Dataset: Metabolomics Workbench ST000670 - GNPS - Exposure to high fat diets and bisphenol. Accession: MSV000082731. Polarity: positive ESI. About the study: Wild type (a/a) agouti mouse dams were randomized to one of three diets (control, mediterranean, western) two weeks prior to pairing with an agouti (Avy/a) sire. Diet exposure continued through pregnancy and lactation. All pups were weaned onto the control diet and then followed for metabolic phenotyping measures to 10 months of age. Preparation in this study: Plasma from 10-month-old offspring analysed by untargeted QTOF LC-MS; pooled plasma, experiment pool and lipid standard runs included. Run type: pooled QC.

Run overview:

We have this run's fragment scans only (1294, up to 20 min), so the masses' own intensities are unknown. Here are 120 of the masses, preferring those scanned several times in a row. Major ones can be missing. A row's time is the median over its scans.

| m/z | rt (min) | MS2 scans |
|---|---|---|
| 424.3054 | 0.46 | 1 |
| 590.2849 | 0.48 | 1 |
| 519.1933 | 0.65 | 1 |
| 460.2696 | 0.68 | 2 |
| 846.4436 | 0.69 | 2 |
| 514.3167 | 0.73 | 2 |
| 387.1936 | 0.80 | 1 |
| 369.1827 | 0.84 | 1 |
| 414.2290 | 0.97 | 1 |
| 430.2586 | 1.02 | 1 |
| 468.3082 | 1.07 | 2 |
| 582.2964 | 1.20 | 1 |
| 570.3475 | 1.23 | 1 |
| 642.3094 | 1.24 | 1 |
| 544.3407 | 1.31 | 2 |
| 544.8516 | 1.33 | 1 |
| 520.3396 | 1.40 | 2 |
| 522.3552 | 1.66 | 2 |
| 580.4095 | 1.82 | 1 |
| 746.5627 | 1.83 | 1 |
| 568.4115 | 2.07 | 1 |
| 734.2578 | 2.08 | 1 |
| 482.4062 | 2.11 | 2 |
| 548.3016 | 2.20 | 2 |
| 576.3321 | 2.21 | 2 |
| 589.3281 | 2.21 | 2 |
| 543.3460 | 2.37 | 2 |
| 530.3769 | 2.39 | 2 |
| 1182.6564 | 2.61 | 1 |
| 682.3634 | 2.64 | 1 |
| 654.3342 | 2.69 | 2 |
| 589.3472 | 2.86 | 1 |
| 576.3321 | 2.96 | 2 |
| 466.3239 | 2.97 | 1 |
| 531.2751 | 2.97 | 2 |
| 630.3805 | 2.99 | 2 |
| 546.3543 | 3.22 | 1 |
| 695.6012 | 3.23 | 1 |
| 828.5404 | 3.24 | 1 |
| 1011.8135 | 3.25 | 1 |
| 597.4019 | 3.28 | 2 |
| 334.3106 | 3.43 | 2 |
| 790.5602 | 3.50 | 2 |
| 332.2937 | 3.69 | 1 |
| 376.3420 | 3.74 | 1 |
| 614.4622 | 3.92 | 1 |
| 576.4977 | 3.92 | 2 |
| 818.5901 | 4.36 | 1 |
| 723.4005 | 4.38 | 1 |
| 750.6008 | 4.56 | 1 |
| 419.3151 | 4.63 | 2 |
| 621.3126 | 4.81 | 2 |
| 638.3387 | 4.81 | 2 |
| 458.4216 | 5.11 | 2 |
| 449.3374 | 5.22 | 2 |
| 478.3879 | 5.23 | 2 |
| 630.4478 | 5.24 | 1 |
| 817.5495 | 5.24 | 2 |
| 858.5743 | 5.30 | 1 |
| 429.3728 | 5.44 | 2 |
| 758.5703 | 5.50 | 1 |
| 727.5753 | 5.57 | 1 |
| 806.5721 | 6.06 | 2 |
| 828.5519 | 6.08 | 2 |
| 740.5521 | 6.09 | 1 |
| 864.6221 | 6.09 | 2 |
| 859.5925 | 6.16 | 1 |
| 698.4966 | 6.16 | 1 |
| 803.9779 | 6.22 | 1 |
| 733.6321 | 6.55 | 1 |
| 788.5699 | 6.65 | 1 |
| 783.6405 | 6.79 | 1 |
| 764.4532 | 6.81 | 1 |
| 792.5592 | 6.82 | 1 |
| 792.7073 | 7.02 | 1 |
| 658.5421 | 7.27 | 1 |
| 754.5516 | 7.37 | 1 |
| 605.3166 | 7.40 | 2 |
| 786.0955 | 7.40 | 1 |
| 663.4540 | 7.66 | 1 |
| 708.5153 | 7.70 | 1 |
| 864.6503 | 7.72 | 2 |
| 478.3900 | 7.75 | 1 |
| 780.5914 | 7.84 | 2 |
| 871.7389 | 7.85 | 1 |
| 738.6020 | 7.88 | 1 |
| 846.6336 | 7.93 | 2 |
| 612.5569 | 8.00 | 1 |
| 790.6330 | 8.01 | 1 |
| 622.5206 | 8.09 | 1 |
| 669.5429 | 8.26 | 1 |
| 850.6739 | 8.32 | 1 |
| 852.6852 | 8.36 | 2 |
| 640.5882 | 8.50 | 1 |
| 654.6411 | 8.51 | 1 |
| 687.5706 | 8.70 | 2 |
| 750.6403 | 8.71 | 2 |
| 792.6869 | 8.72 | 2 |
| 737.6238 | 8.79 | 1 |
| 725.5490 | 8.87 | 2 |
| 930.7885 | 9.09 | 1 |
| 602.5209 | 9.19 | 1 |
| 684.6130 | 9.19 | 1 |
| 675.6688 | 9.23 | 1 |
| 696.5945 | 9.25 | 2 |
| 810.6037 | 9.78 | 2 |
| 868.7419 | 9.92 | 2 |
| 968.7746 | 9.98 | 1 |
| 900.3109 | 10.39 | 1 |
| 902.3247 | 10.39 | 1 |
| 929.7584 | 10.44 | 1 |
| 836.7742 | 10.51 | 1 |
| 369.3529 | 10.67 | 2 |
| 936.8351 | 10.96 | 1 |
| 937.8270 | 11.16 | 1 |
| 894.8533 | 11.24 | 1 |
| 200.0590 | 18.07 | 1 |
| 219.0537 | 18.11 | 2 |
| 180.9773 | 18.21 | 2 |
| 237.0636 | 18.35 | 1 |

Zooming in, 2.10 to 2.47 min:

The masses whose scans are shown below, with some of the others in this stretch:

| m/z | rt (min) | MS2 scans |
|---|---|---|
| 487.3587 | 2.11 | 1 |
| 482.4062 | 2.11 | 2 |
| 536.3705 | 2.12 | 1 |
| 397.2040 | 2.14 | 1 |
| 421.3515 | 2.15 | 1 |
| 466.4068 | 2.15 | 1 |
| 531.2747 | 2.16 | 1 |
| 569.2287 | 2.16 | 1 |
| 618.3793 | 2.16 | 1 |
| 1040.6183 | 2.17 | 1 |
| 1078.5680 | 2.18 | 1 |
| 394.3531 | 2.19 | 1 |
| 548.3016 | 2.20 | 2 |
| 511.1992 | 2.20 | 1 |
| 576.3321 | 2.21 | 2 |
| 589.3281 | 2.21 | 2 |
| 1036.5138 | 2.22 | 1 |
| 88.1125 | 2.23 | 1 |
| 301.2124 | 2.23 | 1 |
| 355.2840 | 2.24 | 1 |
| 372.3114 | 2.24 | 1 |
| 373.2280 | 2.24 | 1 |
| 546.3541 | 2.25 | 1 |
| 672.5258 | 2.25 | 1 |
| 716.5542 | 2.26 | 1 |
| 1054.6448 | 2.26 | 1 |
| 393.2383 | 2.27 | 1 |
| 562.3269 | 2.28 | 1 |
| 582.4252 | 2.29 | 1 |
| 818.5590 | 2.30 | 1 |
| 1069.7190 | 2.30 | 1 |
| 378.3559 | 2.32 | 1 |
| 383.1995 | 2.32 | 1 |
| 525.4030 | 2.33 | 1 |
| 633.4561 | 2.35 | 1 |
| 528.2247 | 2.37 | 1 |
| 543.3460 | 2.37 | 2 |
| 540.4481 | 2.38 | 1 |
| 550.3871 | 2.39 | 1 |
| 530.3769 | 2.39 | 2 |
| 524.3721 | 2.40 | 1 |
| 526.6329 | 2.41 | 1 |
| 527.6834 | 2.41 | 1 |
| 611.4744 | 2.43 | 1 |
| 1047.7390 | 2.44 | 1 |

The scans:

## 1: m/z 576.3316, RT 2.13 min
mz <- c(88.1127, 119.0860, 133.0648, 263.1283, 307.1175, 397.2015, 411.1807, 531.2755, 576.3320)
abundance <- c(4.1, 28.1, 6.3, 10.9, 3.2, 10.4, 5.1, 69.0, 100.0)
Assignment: By mass alone: 119.0860 C9H11+, 88.1127 C5H14N+. Formula candidates: C28H51NO9P+, score 0.20. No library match.

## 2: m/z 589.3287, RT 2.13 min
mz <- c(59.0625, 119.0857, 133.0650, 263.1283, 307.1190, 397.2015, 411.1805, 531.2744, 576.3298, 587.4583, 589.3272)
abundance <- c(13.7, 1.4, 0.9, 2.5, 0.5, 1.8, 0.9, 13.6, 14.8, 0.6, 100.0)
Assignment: Best ion formula, uncertain: C35H45N2O6+. Another ion of the same compound would help confirm this.

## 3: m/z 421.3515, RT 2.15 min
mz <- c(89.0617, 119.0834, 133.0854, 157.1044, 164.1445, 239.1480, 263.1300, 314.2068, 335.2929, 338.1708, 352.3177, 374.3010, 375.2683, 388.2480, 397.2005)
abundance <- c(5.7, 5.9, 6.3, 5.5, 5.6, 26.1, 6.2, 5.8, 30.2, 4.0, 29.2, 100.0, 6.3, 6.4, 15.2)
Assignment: C23H49O6+; most likely C23H48O6 as [M+H]+. No structure assigned. This scan alone may not settle the call.
Annotated peaks: 239.1480 C10H23O6+; 335.2929 C22H39O2+
Structure candidates for C23H48O6 [M+H]+, most likely first: 2-[2-[2-[2-(2-tridecoxyethoxy)ethoxy]ethoxy]ethoxy]ethanol, CCCCCCCCCCCCCOCCOCCOCCOCCOCCO: 0.31; CC(C)CCCCCCCCCCOCCOCCOCCOCCOCCO: 0.04; none of these: 0.65

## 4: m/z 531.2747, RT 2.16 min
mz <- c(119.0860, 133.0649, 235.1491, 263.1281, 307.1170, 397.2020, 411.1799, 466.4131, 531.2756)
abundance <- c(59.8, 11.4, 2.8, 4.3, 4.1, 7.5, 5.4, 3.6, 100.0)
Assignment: Best ion formula, uncertain: C33H39O6+. Another ion of the same compound would help confirm this.
Annotated peaks: 119.0860 C9H11+; 133.0649 C9H9O+; 235.1491 C18H19+; 263.1281 C15H19O4+; 307.1170 C16H19O6+; 397.2020 C24H29O5+; 411.1799 C24H27O6+; 531.2756 C33H39O6+ (precursor)

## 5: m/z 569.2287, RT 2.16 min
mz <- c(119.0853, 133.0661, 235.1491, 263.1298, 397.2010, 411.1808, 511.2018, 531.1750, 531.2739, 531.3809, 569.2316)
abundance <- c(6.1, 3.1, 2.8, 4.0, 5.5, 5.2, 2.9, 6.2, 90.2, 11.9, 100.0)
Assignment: Best ion formula, uncertain: C33H38KO6+. Another ion of the same compound would help confirm this. Much of the strong signal is not assigned to this ion.

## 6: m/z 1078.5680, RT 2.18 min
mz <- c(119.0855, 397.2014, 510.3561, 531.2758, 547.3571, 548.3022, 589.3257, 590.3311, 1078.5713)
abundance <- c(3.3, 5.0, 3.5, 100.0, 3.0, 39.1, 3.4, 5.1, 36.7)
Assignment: Best ion formula, uncertain: C66H80NO12+. Another ion of the same compound would help confirm this. Much of the strong signal is not assigned to this ion.

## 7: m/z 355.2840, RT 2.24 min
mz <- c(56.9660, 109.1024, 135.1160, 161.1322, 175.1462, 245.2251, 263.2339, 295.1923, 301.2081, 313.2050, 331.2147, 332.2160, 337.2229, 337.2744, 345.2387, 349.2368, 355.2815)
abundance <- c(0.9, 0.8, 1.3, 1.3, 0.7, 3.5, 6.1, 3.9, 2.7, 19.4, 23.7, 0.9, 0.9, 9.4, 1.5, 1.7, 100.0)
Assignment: Composition C19H40NaO4+; not identified further. Another ion of the same compound would help confirm this.

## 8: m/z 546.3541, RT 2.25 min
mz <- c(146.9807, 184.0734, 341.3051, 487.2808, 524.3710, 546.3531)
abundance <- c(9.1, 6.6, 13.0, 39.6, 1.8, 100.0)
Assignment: Likely the lipid LPC 18:0 (C26H54NO7P, [M+Na]+).
Annotated peaks: 146.9807 C2H5NaO4P+; 341.3051 C21H41O3+; 487.2808 C23H45NaO7P+ (C3H9N lost); 546.3531 C26H54NNaO7P+ (precursor)

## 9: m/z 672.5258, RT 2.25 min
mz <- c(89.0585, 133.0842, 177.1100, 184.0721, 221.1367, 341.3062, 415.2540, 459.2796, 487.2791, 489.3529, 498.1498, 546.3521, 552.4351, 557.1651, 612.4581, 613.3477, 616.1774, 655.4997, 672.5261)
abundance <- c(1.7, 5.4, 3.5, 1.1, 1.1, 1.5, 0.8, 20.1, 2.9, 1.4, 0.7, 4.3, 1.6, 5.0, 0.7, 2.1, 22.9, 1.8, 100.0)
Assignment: C34H74NO11+; most likely C34H70O11 as [M+NH4]+. No structure assigned.

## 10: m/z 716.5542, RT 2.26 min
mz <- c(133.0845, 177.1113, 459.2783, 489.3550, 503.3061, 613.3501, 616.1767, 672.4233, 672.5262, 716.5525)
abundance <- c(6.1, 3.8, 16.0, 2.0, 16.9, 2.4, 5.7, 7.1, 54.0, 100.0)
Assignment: Best ion formula, uncertain: C36H78NO12+.

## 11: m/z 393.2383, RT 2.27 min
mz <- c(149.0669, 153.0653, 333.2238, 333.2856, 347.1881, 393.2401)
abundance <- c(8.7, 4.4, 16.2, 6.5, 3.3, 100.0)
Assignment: Best ion formula, uncertain: C21H38KO4+. Another ion of the same compound would help confirm this.

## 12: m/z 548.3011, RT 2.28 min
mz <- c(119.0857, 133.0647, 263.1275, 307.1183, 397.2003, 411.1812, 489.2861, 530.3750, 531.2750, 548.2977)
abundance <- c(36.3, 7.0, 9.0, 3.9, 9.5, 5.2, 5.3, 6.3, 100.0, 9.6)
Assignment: C33H42NO6+; most likely C33H38O6 as [M+NH4]+. No structure assigned.
Annotated peaks: 119.0857 C9H11+; 133.0647 C9H9O+; 263.1275 C15H19O4+; 397.2003 C24H29O5+; 411.1812 C24H27O6+; 531.2750 C33H39O6+ (NH3 lost); 548.2977 C33H42NO6+ (precursor)

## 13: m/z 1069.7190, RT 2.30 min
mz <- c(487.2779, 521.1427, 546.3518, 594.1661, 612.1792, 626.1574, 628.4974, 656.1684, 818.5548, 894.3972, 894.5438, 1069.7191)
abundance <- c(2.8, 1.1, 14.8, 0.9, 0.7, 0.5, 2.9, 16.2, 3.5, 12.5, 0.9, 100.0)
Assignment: Appears at about the same time as scan 8, and together they fit one molecule, C26H54NO7P, as [M+Na]+ there and [2M+Na]+ here. That would make the ion C52H108N2NaO14P2+.

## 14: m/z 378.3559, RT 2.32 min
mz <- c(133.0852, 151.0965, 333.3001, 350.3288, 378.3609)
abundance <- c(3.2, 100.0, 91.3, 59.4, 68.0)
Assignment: C21H48NO4+; most likely C21H44O4 as [M+NH4]+. No structure assigned.
Annotated peaks: 151.0965 C6H15O4+; 333.3001 C19H41O4+ (C2H7N lost); 378.3609 C21H48NO4+ (precursor)
Structure candidates for C21H44O4 [M+NH4]+, most likely first: 2-[2-(2-pentadecoxyethoxy)ethoxy]ethanol, CCCCCCCCCCCCCCCOCCOCCOCCO: 0.42; none of these: 0.58

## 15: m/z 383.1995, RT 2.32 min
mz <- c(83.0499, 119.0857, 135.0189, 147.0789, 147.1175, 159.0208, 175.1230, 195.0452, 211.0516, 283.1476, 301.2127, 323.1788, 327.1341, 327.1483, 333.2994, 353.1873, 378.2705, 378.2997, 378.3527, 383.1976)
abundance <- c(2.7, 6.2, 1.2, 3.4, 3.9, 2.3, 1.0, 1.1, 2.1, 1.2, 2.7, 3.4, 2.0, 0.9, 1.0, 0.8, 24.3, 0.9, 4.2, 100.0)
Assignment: Precursor loses C2H4O2 to 323.1788. By mass alone: 147.1175 C11H15+, 119.0857 C9H11+, 83.0499 C5H7O+. Formula: undetermined. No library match.

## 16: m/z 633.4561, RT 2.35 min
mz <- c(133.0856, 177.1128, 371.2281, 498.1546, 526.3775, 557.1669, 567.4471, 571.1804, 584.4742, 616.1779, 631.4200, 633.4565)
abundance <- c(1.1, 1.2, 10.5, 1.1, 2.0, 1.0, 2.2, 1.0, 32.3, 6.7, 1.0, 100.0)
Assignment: Best ion formula, uncertain: C32H66NaO10+. Another ion of the same compound would help confirm this.

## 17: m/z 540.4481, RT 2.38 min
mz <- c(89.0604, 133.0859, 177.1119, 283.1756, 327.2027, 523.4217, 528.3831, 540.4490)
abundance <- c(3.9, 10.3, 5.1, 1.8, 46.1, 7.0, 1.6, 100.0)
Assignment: C28H62NO8+; most likely C28H58O8 as [M+NH4]+. No structure assigned.
Annotated peaks: 327.2027 C14H31O8+; 523.4217 C28H59O8+ (NH3 lost); 540.4490 C28H62NO8+ (precursor)
Structure candidates for C28H58O8 [M+NH4]+, most likely first: CCCCCCCCCCCCCCOCCOCCOCCOCCOCCOCCOCCO: 0.26; CCCCCCCCCCCCC(C)OCCOCCOCCOCCOCCOCCOCCO (in silico): 0.06; none of these: 0.68

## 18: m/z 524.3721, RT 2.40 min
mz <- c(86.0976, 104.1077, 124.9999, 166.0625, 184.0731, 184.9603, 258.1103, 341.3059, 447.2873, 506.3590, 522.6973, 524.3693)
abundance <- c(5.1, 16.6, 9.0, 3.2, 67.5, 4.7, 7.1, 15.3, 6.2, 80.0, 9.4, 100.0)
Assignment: lysophosphatidylcholine; LPC 18:0; C26H54NO7P; [M+H]+.
Annotated peaks: 86.0976 C5H12N+; 104.1077 C5H14NO+; 124.9999 C2H6O4P+; 184.0731 C5H15NO4P+; 341.3059 C21H41O3+; 447.2873 C23H44O6P+; 506.3590 C26H53NO6P+ (H2O lost); 524.3693 C26H55NO7P+ (precursor)

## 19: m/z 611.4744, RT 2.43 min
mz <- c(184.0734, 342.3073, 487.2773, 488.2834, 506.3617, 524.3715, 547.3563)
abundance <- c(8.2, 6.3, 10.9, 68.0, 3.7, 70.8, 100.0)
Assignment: Best ion formula, uncertain: C32H67O10+. Another ion of the same compound would help confirm this. Much of the strong signal is not assigned to this ion.

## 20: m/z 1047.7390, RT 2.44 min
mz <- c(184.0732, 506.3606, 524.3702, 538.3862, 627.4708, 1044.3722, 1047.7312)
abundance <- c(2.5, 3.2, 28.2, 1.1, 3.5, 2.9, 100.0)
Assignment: Elutes with scan 18, and the two masses fit one molecule, C26H54NO7P, as [M+H]+ there and [2M+H]+ here. So this ion is probably C52H109N2O14P2+.

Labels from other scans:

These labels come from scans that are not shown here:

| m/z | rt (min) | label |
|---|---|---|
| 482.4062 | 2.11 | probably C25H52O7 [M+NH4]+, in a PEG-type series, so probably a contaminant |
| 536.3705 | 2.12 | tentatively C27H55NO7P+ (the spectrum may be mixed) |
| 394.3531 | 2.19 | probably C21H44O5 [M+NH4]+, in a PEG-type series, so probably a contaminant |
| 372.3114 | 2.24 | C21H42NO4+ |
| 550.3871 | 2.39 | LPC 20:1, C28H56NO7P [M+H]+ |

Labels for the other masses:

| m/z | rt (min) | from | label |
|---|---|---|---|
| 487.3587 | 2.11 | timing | probably [M+Na]+ of the molecule that gives 482.4062 (C25H52O7), in a PEG-type series, so probably a contaminant |
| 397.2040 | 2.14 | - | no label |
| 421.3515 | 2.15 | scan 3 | probably C23H48O6 [M+H]+ |
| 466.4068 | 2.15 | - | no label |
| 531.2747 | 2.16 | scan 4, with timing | probably [M+H]+ of the molecule that gives 548.3016 (C33H38O6) |
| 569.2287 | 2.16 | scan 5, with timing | probably [M+K]+ of the molecule that gives 548.3016 (C33H38O6) |
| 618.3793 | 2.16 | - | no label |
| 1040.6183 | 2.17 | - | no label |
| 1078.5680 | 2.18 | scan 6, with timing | probably [2M+NH4]+ of the molecule that gives 548.3016 (C33H38O6) |
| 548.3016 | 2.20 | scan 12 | probably C33H38O6 [M+NH4]+ |
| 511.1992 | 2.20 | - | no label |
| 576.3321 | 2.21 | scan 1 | no label |
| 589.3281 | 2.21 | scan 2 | tentatively C35H45N2O6+ |
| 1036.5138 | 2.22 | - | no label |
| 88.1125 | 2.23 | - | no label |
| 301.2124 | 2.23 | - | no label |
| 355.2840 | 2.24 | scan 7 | probably C19H40NaO4+ |
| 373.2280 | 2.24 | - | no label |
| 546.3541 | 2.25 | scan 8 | likely LPC 18:0, C26H54NO7P [M+Na]+ |
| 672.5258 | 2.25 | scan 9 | probably C34H70O11 [M+NH4]+ |
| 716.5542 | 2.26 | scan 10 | tentatively C36H78NO12+ |
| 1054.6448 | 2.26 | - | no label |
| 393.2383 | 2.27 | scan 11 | tentatively C21H38KO4+ |
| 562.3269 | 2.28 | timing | probably [M+K]+ of the molecule that gives 546.3541 (likely LPC 18:0) |
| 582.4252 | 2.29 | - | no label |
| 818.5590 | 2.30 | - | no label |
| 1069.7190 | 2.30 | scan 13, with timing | probably [2M+Na]+ of the molecule that gives 546.3541 (likely LPC 18:0) |
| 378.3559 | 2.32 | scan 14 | probably C21H44O4 [M+NH4]+ |
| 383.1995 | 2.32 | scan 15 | no label |
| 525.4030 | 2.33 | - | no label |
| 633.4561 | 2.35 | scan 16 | tentatively C32H66NaO10+ |
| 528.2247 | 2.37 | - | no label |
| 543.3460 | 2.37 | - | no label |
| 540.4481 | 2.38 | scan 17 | probably C28H58O8 [M+NH4]+, in a PEG-type series, so probably a contaminant |
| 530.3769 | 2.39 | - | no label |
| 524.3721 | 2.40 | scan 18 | LPC 18:0, C26H54NO7P [M+H]+ |
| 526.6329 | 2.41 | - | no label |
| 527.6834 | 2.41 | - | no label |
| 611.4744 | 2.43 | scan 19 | tentatively C32H67O10+ (the spectrum may be mixed) |
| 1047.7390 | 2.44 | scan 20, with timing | probably [2M+H]+ of the molecule that gives 524.3721 (LPC 18:0) |

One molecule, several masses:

- At 2.11 min, 2 masses probably come from one molecule, C25H52O7, in a PEG-type series, so probably a contaminant: 482.4062 [M+NH4]+ and 487.3587 [M+Na]+.
- At 2.20 min, 4 masses probably come from one molecule, C33H38O6: 548.3016 [M+NH4]+, 531.2747 [M+H]+, 569.2287 [M+K]+ and 1078.5680 [2M+NH4]+.
- At 2.25 min, 3 masses probably come from one molecule, likely LPC 18:0 (C26H54NO7P): 546.3541 [M+Na]+, 562.3269 [M+K]+ and 1069.7190 [2M+Na]+.
- At 2.40 min, 2 masses probably come from one molecule, LPC 18:0 (C26H54NO7P): 524.3721 [M+H]+ and 1047.7390 [2M+H]+.